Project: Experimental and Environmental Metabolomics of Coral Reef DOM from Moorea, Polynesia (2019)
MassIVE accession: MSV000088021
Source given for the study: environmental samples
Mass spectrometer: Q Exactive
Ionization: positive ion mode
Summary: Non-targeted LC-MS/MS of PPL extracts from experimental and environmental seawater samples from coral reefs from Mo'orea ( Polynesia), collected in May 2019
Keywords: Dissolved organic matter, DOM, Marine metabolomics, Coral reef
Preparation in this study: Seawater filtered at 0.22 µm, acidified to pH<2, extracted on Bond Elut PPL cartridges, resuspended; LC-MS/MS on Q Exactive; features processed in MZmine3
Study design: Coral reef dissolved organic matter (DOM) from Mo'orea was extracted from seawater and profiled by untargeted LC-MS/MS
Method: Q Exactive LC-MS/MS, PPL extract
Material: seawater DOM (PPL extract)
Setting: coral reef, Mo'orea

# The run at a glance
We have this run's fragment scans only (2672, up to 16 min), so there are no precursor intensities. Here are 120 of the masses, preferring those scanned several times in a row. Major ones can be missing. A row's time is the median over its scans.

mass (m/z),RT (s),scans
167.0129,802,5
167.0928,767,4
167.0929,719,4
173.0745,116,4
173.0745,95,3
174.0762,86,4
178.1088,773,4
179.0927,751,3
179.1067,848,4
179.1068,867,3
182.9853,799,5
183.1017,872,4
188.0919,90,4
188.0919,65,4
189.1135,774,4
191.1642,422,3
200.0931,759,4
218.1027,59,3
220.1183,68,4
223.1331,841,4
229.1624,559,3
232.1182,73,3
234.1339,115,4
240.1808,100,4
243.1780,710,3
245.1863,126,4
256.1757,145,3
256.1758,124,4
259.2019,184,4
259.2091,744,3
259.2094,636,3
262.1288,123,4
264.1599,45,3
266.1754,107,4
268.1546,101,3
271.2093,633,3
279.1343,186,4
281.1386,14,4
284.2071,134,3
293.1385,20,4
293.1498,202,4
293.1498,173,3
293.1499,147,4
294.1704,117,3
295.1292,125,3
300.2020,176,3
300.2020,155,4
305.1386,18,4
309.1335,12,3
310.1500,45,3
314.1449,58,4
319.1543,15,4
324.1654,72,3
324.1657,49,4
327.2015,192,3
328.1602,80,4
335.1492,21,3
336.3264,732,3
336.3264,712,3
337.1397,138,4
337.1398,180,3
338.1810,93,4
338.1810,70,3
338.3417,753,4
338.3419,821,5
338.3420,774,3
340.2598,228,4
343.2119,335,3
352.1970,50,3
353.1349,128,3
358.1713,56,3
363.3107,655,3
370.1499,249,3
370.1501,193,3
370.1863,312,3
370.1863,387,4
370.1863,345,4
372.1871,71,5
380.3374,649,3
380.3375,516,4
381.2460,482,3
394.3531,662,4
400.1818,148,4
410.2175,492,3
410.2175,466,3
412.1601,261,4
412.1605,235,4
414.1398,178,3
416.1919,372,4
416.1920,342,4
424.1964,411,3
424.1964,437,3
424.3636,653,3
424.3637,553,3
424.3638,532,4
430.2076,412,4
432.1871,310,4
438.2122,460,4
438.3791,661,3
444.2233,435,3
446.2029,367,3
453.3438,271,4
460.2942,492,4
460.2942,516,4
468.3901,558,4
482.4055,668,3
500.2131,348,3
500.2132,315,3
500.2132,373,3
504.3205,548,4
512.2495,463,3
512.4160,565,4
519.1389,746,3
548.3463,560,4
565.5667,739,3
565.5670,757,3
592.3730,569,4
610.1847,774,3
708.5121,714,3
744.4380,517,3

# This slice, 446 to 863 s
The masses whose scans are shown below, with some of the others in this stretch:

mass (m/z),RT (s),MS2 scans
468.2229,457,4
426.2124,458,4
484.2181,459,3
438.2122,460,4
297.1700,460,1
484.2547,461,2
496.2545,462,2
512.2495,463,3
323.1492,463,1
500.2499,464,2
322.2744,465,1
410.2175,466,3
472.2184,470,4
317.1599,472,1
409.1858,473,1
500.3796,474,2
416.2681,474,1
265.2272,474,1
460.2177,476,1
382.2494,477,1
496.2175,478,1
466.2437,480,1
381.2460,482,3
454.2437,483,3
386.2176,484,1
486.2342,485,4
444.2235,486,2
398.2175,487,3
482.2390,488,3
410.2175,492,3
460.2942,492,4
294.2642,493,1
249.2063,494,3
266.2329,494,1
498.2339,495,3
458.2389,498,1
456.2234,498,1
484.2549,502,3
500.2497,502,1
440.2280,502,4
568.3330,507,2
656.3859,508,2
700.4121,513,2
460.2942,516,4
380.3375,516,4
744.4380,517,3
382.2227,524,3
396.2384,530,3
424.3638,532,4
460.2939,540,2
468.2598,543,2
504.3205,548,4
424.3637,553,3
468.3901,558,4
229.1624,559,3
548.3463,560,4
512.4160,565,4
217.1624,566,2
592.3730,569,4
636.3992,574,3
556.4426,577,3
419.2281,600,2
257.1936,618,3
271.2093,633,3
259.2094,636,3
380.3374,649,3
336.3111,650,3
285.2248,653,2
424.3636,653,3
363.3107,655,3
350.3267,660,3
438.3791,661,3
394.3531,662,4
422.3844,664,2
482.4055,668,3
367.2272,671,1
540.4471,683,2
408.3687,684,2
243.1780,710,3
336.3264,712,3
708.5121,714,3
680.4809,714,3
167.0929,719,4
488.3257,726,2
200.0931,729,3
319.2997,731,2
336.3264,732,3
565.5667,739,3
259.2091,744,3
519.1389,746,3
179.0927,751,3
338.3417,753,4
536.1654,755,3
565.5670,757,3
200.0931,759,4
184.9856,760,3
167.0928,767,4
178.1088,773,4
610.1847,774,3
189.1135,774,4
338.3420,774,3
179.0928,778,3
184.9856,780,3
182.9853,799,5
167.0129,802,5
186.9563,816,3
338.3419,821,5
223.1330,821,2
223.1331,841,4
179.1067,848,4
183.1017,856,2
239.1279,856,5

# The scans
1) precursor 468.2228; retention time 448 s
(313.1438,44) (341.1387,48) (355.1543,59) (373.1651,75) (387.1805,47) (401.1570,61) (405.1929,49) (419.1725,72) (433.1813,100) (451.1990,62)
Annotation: The ion is C23H34NO9+.

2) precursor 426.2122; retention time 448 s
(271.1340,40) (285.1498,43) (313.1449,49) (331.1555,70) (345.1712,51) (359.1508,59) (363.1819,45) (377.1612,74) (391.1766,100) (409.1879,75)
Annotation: Peaks explained: 391.1766 C21H27O7+, 285.1498 C18H21O3+. Ion C21H32NO8+, likely [M+NH4]+ of C21H28O8; structure open.

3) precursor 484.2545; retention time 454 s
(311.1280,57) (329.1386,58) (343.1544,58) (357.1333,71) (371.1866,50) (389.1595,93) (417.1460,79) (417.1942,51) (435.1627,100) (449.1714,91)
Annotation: Ion C24H38NO9+, likely [M+NH4]+ of C24H34O9; structure open. Much of the strong signal is not assigned to this ion.

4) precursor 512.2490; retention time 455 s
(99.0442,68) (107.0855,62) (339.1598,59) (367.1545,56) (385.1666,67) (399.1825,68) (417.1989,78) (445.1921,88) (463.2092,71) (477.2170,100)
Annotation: Fragment formulas: 367.1545 C22H23O5+, 107.0855 C8H11+, 99.0442 C5H7O2+. The ion is C25H38NO10+.

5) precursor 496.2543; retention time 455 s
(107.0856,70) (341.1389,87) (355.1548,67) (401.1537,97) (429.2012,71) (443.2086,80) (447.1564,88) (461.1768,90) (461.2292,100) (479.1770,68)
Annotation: The ion is C25H38NO9+.

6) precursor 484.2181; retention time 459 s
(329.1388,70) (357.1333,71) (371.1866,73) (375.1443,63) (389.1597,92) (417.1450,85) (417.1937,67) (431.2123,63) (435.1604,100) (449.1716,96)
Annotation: Ion C23H34NO10+, likely [M+NH4]+ of C23H30O10; structure open.

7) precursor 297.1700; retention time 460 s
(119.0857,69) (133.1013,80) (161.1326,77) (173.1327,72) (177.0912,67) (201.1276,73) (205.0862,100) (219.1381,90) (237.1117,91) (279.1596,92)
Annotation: Precursor loses H2O to 279.1596. Ion C16H25O5+, likely [M+H]+ of C16H24O5; structure open.

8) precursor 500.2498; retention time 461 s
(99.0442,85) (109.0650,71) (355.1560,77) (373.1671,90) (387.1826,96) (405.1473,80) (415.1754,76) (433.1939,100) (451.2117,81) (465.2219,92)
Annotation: Fragments: 415.1754 C23H27O7+, 99.0442 C5H7O2+. The ion is C24H38NO10+.

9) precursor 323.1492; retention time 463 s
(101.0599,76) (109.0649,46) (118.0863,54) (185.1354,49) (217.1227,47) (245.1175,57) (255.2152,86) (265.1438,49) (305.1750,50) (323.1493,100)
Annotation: Ion C17H23O6+, likely [M+H]+ of C17H22O6; structure open.

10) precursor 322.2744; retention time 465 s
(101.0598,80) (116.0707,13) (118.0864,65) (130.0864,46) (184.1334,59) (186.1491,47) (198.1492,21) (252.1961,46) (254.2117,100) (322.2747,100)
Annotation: Precursor loses C5H8 to 254.2117. Assigned ions: 254.2117 C15H28NO2+, 186.1491 C10H20NO2+, 184.1334 C10H18NO2+, 130.0864 C6H12NO2+, 118.0864 C5H12NO2+, 101.0598 C5H9O2+. Ion C20H36NO2+, likely [M+H]+ of C20H35NO2; structure open.

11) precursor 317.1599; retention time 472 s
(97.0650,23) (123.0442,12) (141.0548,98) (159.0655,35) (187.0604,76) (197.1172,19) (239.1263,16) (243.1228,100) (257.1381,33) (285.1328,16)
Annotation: Precursor loses CH4O to 285.1328, C2H4O2 to 257.1381. Assigned product ions: 243.1228 C12H19O5+, 187.0604 C8H11O5+, 159.0655 C7H11O4+, 141.0548 C7H9O3+. Ion C15H25O7+, likely [M+H]+ of C15H24O7; structure open.

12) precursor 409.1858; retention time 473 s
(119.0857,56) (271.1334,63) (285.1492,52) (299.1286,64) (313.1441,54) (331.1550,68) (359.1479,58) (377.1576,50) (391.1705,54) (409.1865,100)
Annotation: Fragment formulas: 331.1550 C19H23O5+, 313.1441 C19H21O4+, 299.1286 C18H19O4+, 285.1492 C18H21O3+, 271.1334 C17H19O3+, 119.0857 C9H11+. Ion C21H29O8+, likely [M+H]+ of C21H28O8; structure open.

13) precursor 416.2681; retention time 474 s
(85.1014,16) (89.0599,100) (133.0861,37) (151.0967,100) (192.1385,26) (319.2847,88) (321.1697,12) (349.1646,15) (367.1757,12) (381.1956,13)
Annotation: The ion is C18H42NO7S+.

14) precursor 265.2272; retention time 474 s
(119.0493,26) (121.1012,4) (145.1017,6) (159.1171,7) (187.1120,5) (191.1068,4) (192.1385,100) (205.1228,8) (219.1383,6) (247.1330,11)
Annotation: Ion formula probably C16H29N2O+. This spectrum alone may not be enough to confirm it.

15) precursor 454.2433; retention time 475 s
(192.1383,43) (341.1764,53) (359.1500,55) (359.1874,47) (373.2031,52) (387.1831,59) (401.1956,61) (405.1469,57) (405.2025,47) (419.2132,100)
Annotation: The ion is C23H36NO8+. This scan alone may not settle the call.

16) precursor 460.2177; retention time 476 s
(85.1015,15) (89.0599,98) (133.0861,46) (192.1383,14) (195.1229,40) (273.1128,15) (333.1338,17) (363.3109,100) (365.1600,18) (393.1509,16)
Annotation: Ion formula probably C21H34NO10+. This ion alone may not settle the call.

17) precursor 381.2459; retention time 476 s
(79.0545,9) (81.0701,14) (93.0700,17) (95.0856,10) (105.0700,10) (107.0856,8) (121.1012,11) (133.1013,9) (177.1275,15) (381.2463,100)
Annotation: Fragments with one fitting formula: 121.1012 C9H13+, 105.0700 C8H9+, 95.0856 C7H11+, 93.0700 C7H9+, 81.0701 C6H9+. Candidate ion formulas, none certain: C22H37O3S+, score 0.56. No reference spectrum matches.

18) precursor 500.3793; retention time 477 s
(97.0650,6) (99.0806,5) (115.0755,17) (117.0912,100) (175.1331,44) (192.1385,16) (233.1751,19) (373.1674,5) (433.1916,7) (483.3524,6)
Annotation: Assigned ions: 233.1751 C12H25O4+, 175.1331 C9H19O3+, 117.0912 C6H13O2+. Likely PPG (8), CC(O)COC(C)COC(C)COC(C)COC(C)COC(C)COC(C)COC(C)CO or a close isomer (C24H50O9, [M+NH4]+). Class: Organooxygen compounds.
Chance of each structure for C24H50O9 [M+NH4]+:
PPG (8), CC(O)COC(C)COC(C)COC(C)COC(C)COC(C)COC(C)COC(C)CO: 0.22
something else: 0.78

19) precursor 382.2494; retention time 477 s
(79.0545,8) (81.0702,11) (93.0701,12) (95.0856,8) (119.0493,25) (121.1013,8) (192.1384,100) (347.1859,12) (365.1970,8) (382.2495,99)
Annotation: Fragments with one fitting formula: 121.1013 C9H13+, 95.0856 C7H11+, 93.0701 C7H9+, 81.0702 C6H9+, 79.0545 C6H7+. Candidate ion formulas, none certain: C23H32N3O2+, score 0.41. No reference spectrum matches.

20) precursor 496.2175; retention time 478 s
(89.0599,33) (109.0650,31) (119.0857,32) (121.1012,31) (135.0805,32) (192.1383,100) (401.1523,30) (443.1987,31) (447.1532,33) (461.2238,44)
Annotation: Ion formula probably C22H35NNaO10+. This ion alone may not settle the call.

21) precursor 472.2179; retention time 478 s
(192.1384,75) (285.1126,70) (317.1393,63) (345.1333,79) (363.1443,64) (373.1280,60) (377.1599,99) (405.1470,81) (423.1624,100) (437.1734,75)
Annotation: The ion is C22H34NO10+.

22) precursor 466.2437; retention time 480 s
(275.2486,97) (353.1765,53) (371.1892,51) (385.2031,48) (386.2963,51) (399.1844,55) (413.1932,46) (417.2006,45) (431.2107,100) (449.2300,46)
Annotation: The ion is C24H36NO8+.

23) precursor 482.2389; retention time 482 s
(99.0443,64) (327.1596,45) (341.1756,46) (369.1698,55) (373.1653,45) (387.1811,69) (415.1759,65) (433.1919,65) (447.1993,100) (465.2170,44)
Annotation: Ion C24H36NO9+, likely [M+NH4]+ of C24H32O9; structure open.

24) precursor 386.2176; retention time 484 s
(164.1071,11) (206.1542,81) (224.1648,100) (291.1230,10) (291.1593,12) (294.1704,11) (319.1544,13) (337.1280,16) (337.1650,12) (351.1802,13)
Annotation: Precursor loses H2O + NH3 to 351.1802, C6H10O5 to 224.1648, C6H12O6 to 206.1542. Ion C19H32NO7+, likely [M+H]+ of C19H31NO7; structure open.

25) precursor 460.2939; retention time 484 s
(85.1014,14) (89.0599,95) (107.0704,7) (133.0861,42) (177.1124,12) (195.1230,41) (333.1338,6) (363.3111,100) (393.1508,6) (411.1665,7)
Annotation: Fragment formulas: 363.3111 C20H43O5+, 195.1230 C8H19O5+, 133.0861 C6H13O3+, 89.0599 C4H9O2+. Likely CCCCCCCCCCCCOCCOCCOCCOCCOS(=O)(=O)O or a close isomer (C20H42O8S, [M+NH4]+). Class: Organic sulfuric acids and derivatives.

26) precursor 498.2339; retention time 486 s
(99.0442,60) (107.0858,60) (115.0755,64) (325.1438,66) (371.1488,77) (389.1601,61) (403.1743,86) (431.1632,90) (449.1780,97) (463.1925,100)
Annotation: Peaks explained: 389.1601 C21H25O7+, 371.1488 C21H23O6+, 115.0755 C6H11O2+, 107.0858 C8H11+, 99.0442 C5H7O2+. Ion C24H36NO10+, likely [M+NH4]+ of C24H32O10; structure open.

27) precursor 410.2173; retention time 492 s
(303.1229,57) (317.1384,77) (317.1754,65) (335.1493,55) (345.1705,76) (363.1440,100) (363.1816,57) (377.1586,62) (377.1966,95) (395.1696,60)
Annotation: Peaks explained: 345.1705 C20H25O5+, 317.1384 C18H21O5+. Ion formula probably C21H32NO7+.

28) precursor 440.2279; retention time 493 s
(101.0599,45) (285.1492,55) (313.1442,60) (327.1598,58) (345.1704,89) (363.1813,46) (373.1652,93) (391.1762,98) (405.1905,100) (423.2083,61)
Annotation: Assigned ions: 405.1905 C22H29O7+, 391.1762 C21H27O7+, 373.1652 C21H25O6+, 345.1704 C20H25O5+. Ion C22H34NO8+, likely [M+NH4]+ of C22H30O8; structure open.

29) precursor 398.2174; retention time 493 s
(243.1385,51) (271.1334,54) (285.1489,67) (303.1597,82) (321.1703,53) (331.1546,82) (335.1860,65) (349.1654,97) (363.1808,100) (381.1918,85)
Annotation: Ion C20H32NO7+, likely [M+NH4]+ of C20H28O7; structure open.

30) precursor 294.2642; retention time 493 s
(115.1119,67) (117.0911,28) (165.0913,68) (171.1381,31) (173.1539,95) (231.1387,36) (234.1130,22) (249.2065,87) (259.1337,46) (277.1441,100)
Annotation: Precursor loses C2H7N to 249.2065. Ion C15H36NO4+, likely [M+NH4]+ of C15H32O4; structure open.

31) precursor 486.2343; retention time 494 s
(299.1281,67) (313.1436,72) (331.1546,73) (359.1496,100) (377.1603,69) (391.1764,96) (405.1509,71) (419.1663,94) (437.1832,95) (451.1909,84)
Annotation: Assigned ions: 391.1764 C21H27O7+, 377.1603 C20H25O7+, 359.1496 C20H23O6+. Ion C23H36NO10+, likely [M+NH4]+ of C23H32O10; structure open.

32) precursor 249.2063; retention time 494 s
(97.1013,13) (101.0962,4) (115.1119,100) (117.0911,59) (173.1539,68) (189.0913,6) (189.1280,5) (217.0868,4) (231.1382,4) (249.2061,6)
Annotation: Assigned ions: 173.1539 C10H21O2+, 117.0911 C6H13O2+, 115.1119 C7H15O+, 97.1013 C7H13+. Ion C13H29O4+, likely [M+H]+ of C13H28O4; structure open.

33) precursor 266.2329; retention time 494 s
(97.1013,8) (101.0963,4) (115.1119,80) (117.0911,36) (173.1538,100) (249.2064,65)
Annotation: Appears at about the same time as scan 32, and the two masses fit one molecule, C13H28O4, as [M+H]+ there and [M+NH4]+ here. Precursor loses NH3 to 249.2064. Assigned product ions: 173.1538 C10H21O2+, 115.1119 C7H15O+. [M+NH4]+ of C13H28O4, probably Tri(propylene glycol) butyl ether, CCCCOCC(C)OCC(C)OCC(C)O.
Chance of each structure for C13H28O4 [M+NH4]+:
Tri(propylene glycol) butyl ether, CCCCOCC(C)OCC(C)OCC(C)O: 0.71
3-[3-(3-butoxypropoxy)propoxy]propan-1-ol, CCCCOCCCOCCCOCCCO: 0.08
something else: 0.21

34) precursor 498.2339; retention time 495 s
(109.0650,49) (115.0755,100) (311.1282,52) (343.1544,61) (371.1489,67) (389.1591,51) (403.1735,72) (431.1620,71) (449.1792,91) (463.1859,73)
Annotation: The ion is C24H36NO10+.

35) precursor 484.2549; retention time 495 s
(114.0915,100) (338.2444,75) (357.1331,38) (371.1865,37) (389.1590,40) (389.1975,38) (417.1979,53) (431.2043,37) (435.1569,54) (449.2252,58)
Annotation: Fragment formulas: 389.1975 C22H29O6+, 389.1590 C21H25O7+, 371.1865 C22H27O5+. The ion is C24H38NO9+.

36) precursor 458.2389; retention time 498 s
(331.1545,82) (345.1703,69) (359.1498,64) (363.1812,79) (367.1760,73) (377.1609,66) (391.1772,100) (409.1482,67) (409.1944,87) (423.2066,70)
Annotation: Precursor loses C3H9NO2 to 367.1760. Ion C22H36NO9+, likely [M+NH4]+ of C22H32O9; structure open.

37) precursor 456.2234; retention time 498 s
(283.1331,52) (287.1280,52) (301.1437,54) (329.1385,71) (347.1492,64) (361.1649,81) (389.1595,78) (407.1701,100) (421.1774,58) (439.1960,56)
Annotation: Assigned ions: 407.1701 C21H27O8+, 389.1595 C21H25O7+, 361.1649 C20H25O6+, 329.1385 C19H21O5+. Ion C22H34NO9+, likely [M+NH4]+ of C22H30O9; structure open.

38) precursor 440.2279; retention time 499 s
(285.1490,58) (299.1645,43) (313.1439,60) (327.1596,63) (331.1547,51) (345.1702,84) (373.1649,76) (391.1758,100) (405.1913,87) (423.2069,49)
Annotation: Ion C22H34NO8+, likely [M+NH4]+ of C22H30O8; structure open.

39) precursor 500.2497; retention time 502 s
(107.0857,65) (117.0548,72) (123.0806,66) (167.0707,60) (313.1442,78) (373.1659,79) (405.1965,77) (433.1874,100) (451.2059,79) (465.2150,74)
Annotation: Fragment formulas: 433.1874 C23H29O8+, 373.1659 C21H25O6+. Ion C24H38NO10+, likely [M+NH4]+ of C24H34O10; structure open.

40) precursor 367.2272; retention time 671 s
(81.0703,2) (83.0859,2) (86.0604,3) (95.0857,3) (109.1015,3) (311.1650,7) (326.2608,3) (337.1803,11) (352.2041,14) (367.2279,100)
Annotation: Assigned ions: 337.1803 C22H25O3+, 311.1650 C20H23O3+, 109.1015 C8H13+. The ion is C24H31O3+.

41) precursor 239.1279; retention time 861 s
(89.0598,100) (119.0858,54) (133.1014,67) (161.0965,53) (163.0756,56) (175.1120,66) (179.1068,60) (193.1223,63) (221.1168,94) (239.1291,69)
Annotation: Ion C13H19O4+, likely [M+H]+ of C13H18O4; structure open.

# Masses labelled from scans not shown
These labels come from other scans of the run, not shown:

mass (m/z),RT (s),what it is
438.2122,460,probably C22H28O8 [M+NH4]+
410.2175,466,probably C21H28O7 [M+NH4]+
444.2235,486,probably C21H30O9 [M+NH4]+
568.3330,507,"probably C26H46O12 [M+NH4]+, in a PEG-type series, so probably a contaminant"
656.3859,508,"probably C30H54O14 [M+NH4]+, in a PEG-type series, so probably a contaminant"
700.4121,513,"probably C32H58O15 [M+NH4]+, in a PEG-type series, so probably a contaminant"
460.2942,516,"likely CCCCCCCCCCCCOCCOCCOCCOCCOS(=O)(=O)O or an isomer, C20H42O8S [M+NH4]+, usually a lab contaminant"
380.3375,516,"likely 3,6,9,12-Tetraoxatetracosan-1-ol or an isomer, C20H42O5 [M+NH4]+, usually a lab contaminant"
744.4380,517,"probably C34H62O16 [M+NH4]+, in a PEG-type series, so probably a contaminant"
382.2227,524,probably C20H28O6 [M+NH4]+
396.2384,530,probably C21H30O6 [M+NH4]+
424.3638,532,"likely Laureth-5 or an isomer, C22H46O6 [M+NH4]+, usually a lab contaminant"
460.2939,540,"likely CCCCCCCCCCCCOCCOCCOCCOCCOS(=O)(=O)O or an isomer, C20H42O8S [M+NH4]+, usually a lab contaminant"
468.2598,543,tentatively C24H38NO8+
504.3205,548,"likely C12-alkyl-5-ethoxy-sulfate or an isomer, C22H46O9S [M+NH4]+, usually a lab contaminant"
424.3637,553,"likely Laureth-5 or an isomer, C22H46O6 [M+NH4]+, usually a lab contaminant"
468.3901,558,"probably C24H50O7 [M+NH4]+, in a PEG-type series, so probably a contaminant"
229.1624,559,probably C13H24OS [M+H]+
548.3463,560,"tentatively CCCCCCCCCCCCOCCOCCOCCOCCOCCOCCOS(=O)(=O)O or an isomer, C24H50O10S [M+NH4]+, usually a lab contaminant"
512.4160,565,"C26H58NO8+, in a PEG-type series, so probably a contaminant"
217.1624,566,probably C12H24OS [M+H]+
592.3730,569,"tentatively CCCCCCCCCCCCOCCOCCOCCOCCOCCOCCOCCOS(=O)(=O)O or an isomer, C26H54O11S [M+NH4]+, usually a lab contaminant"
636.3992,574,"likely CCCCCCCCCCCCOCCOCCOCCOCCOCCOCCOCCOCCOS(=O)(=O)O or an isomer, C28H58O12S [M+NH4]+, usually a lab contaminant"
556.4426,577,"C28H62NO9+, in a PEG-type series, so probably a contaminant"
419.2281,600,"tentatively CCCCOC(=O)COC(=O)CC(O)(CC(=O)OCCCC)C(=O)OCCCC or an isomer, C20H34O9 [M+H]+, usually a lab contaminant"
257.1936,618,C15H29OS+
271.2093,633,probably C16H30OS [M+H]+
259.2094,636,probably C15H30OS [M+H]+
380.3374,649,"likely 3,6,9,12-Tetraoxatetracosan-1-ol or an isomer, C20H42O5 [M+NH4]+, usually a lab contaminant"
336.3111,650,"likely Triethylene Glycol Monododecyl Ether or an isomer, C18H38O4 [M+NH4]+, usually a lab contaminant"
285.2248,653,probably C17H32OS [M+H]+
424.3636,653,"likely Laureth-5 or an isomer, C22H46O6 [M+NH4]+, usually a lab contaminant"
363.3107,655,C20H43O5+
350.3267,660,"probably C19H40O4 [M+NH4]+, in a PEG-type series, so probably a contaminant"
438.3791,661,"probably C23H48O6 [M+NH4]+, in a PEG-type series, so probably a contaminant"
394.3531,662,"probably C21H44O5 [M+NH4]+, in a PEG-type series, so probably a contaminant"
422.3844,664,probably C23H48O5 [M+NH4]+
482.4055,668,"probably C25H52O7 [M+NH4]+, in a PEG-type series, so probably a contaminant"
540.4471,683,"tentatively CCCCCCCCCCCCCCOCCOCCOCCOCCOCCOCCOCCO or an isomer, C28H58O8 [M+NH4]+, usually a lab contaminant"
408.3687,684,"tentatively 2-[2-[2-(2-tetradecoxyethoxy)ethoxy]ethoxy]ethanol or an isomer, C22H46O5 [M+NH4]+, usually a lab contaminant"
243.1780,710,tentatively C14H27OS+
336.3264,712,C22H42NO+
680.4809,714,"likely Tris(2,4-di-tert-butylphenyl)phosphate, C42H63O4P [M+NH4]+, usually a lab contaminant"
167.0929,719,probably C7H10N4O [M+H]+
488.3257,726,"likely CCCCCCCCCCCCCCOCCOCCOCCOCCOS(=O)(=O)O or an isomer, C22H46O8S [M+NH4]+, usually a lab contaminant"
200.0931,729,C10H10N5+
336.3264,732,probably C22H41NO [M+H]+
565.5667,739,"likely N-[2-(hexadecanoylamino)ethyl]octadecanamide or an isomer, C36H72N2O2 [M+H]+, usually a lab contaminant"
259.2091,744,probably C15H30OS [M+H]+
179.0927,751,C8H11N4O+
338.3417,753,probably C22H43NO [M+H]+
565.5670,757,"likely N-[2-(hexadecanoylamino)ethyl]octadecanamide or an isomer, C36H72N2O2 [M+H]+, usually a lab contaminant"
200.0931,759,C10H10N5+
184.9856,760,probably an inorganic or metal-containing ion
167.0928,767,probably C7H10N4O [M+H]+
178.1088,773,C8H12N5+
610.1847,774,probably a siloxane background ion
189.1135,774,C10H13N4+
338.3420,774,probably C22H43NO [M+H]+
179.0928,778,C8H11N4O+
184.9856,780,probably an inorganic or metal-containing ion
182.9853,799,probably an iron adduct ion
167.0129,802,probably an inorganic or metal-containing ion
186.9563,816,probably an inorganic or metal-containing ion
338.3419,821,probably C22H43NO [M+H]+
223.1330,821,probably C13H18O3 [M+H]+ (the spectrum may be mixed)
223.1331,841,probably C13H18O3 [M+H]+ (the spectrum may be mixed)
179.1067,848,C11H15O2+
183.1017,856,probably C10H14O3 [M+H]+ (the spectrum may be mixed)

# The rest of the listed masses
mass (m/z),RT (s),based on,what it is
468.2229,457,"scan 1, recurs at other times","C23H34NO9+ (perhaps background, or a peak's tail)"
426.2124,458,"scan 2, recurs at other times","probably C21H28O8 [M+NH4]+ (perhaps background, or a peak's tail)"
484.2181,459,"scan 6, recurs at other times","probably C23H30O10 [M+NH4]+ (perhaps background, or a peak's tail)"
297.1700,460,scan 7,probably C16H24O5 [M+H]+
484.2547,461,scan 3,probably C24H34O9 [M+NH4]+ (the spectrum may be mixed)
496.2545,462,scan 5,C25H38NO9+
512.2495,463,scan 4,C25H38NO10+
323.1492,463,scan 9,probably C17H22O6 [M+H]+
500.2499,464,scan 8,probably C24H38NO10+
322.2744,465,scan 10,probably C20H35NO2 [M+H]+
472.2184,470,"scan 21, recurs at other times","C22H34NO10+ (perhaps background, or a peak's tail)"
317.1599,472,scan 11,probably C15H24O7 [M+H]+
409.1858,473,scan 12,probably C21H28O8 [M+H]+
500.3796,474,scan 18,"likely PPG (8) or an isomer, C24H50O9 [M+NH4]+, usually a lab contaminant"
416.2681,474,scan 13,"C18H42NO7S+, in a PEG-type series, so probably a contaminant"
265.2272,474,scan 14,tentatively C16H29N2O+
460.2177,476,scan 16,tentatively C21H34NO10+
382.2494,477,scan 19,unlabelled
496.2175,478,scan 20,tentatively C22H35NNaO10+
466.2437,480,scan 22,probably C24H36NO8+
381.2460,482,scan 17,unlabelled
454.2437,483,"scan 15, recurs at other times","probably C23H36NO8+ (perhaps background, or a peak's tail)"
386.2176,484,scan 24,probably C19H31NO7 [M+H]+
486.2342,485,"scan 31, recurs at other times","probably C23H32O10 [M+NH4]+ (perhaps background, or a peak's tail)"
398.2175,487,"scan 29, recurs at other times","probably C20H28O7 [M+NH4]+ (perhaps background, or a peak's tail)"
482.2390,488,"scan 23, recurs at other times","probably C24H32O9 [M+NH4]+ (perhaps background, or a peak's tail)"
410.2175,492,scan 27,tentatively C21H32NO7+
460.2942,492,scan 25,"likely CCCCCCCCCCCCOCCOCCOCCOCCOS(=O)(=O)O or an isomer, C20H42O8S [M+NH4]+, usually a lab contaminant"
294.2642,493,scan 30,probably C15H32O4 [M+NH4]+
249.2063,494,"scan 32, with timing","probably [M+H]+ of the molecule that gives 266.2329 (likely Tri(propylene glycol) butyl ether), usually a lab contaminant"
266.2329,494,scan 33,"likely Tri(propylene glycol) butyl ether, C13H28O4 [M+NH4]+, usually a lab contaminant"
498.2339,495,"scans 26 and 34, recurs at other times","probably C24H32O10 [M+NH4]+ (perhaps background, or a peak's tail)"
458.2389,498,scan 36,probably C22H32O9 [M+NH4]+
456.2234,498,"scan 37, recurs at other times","probably C22H30O9 [M+NH4]+ (perhaps background, or a peak's tail)"
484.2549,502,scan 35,C24H38NO9+
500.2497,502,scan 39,probably C24H34O10 [M+NH4]+
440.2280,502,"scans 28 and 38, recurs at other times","probably C22H30O8 [M+NH4]+ (perhaps background, or a peak's tail)"
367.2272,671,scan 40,C24H31O3+
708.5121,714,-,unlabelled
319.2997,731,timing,probably [M+H-NH3]+ of the molecule that gives 336.3264 (C22H41NO)
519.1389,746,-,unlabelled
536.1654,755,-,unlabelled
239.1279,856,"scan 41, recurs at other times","probably C13H18O4 [M+H]+ (perhaps background, or a peak's tail)"

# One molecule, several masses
- At 494 s, 2 masses probably come from one molecule, likely Tri(propylene glycol) butyl ether (C13H28O4), usually a lab contaminant: 266.2329 [M+NH4]+ and 249.2063 [M+H]+.
- At 732 s, 2 masses probably come from one molecule, C22H41NO: 336.3264 [M+H]+ and 319.2997 [M+H-NH3]+.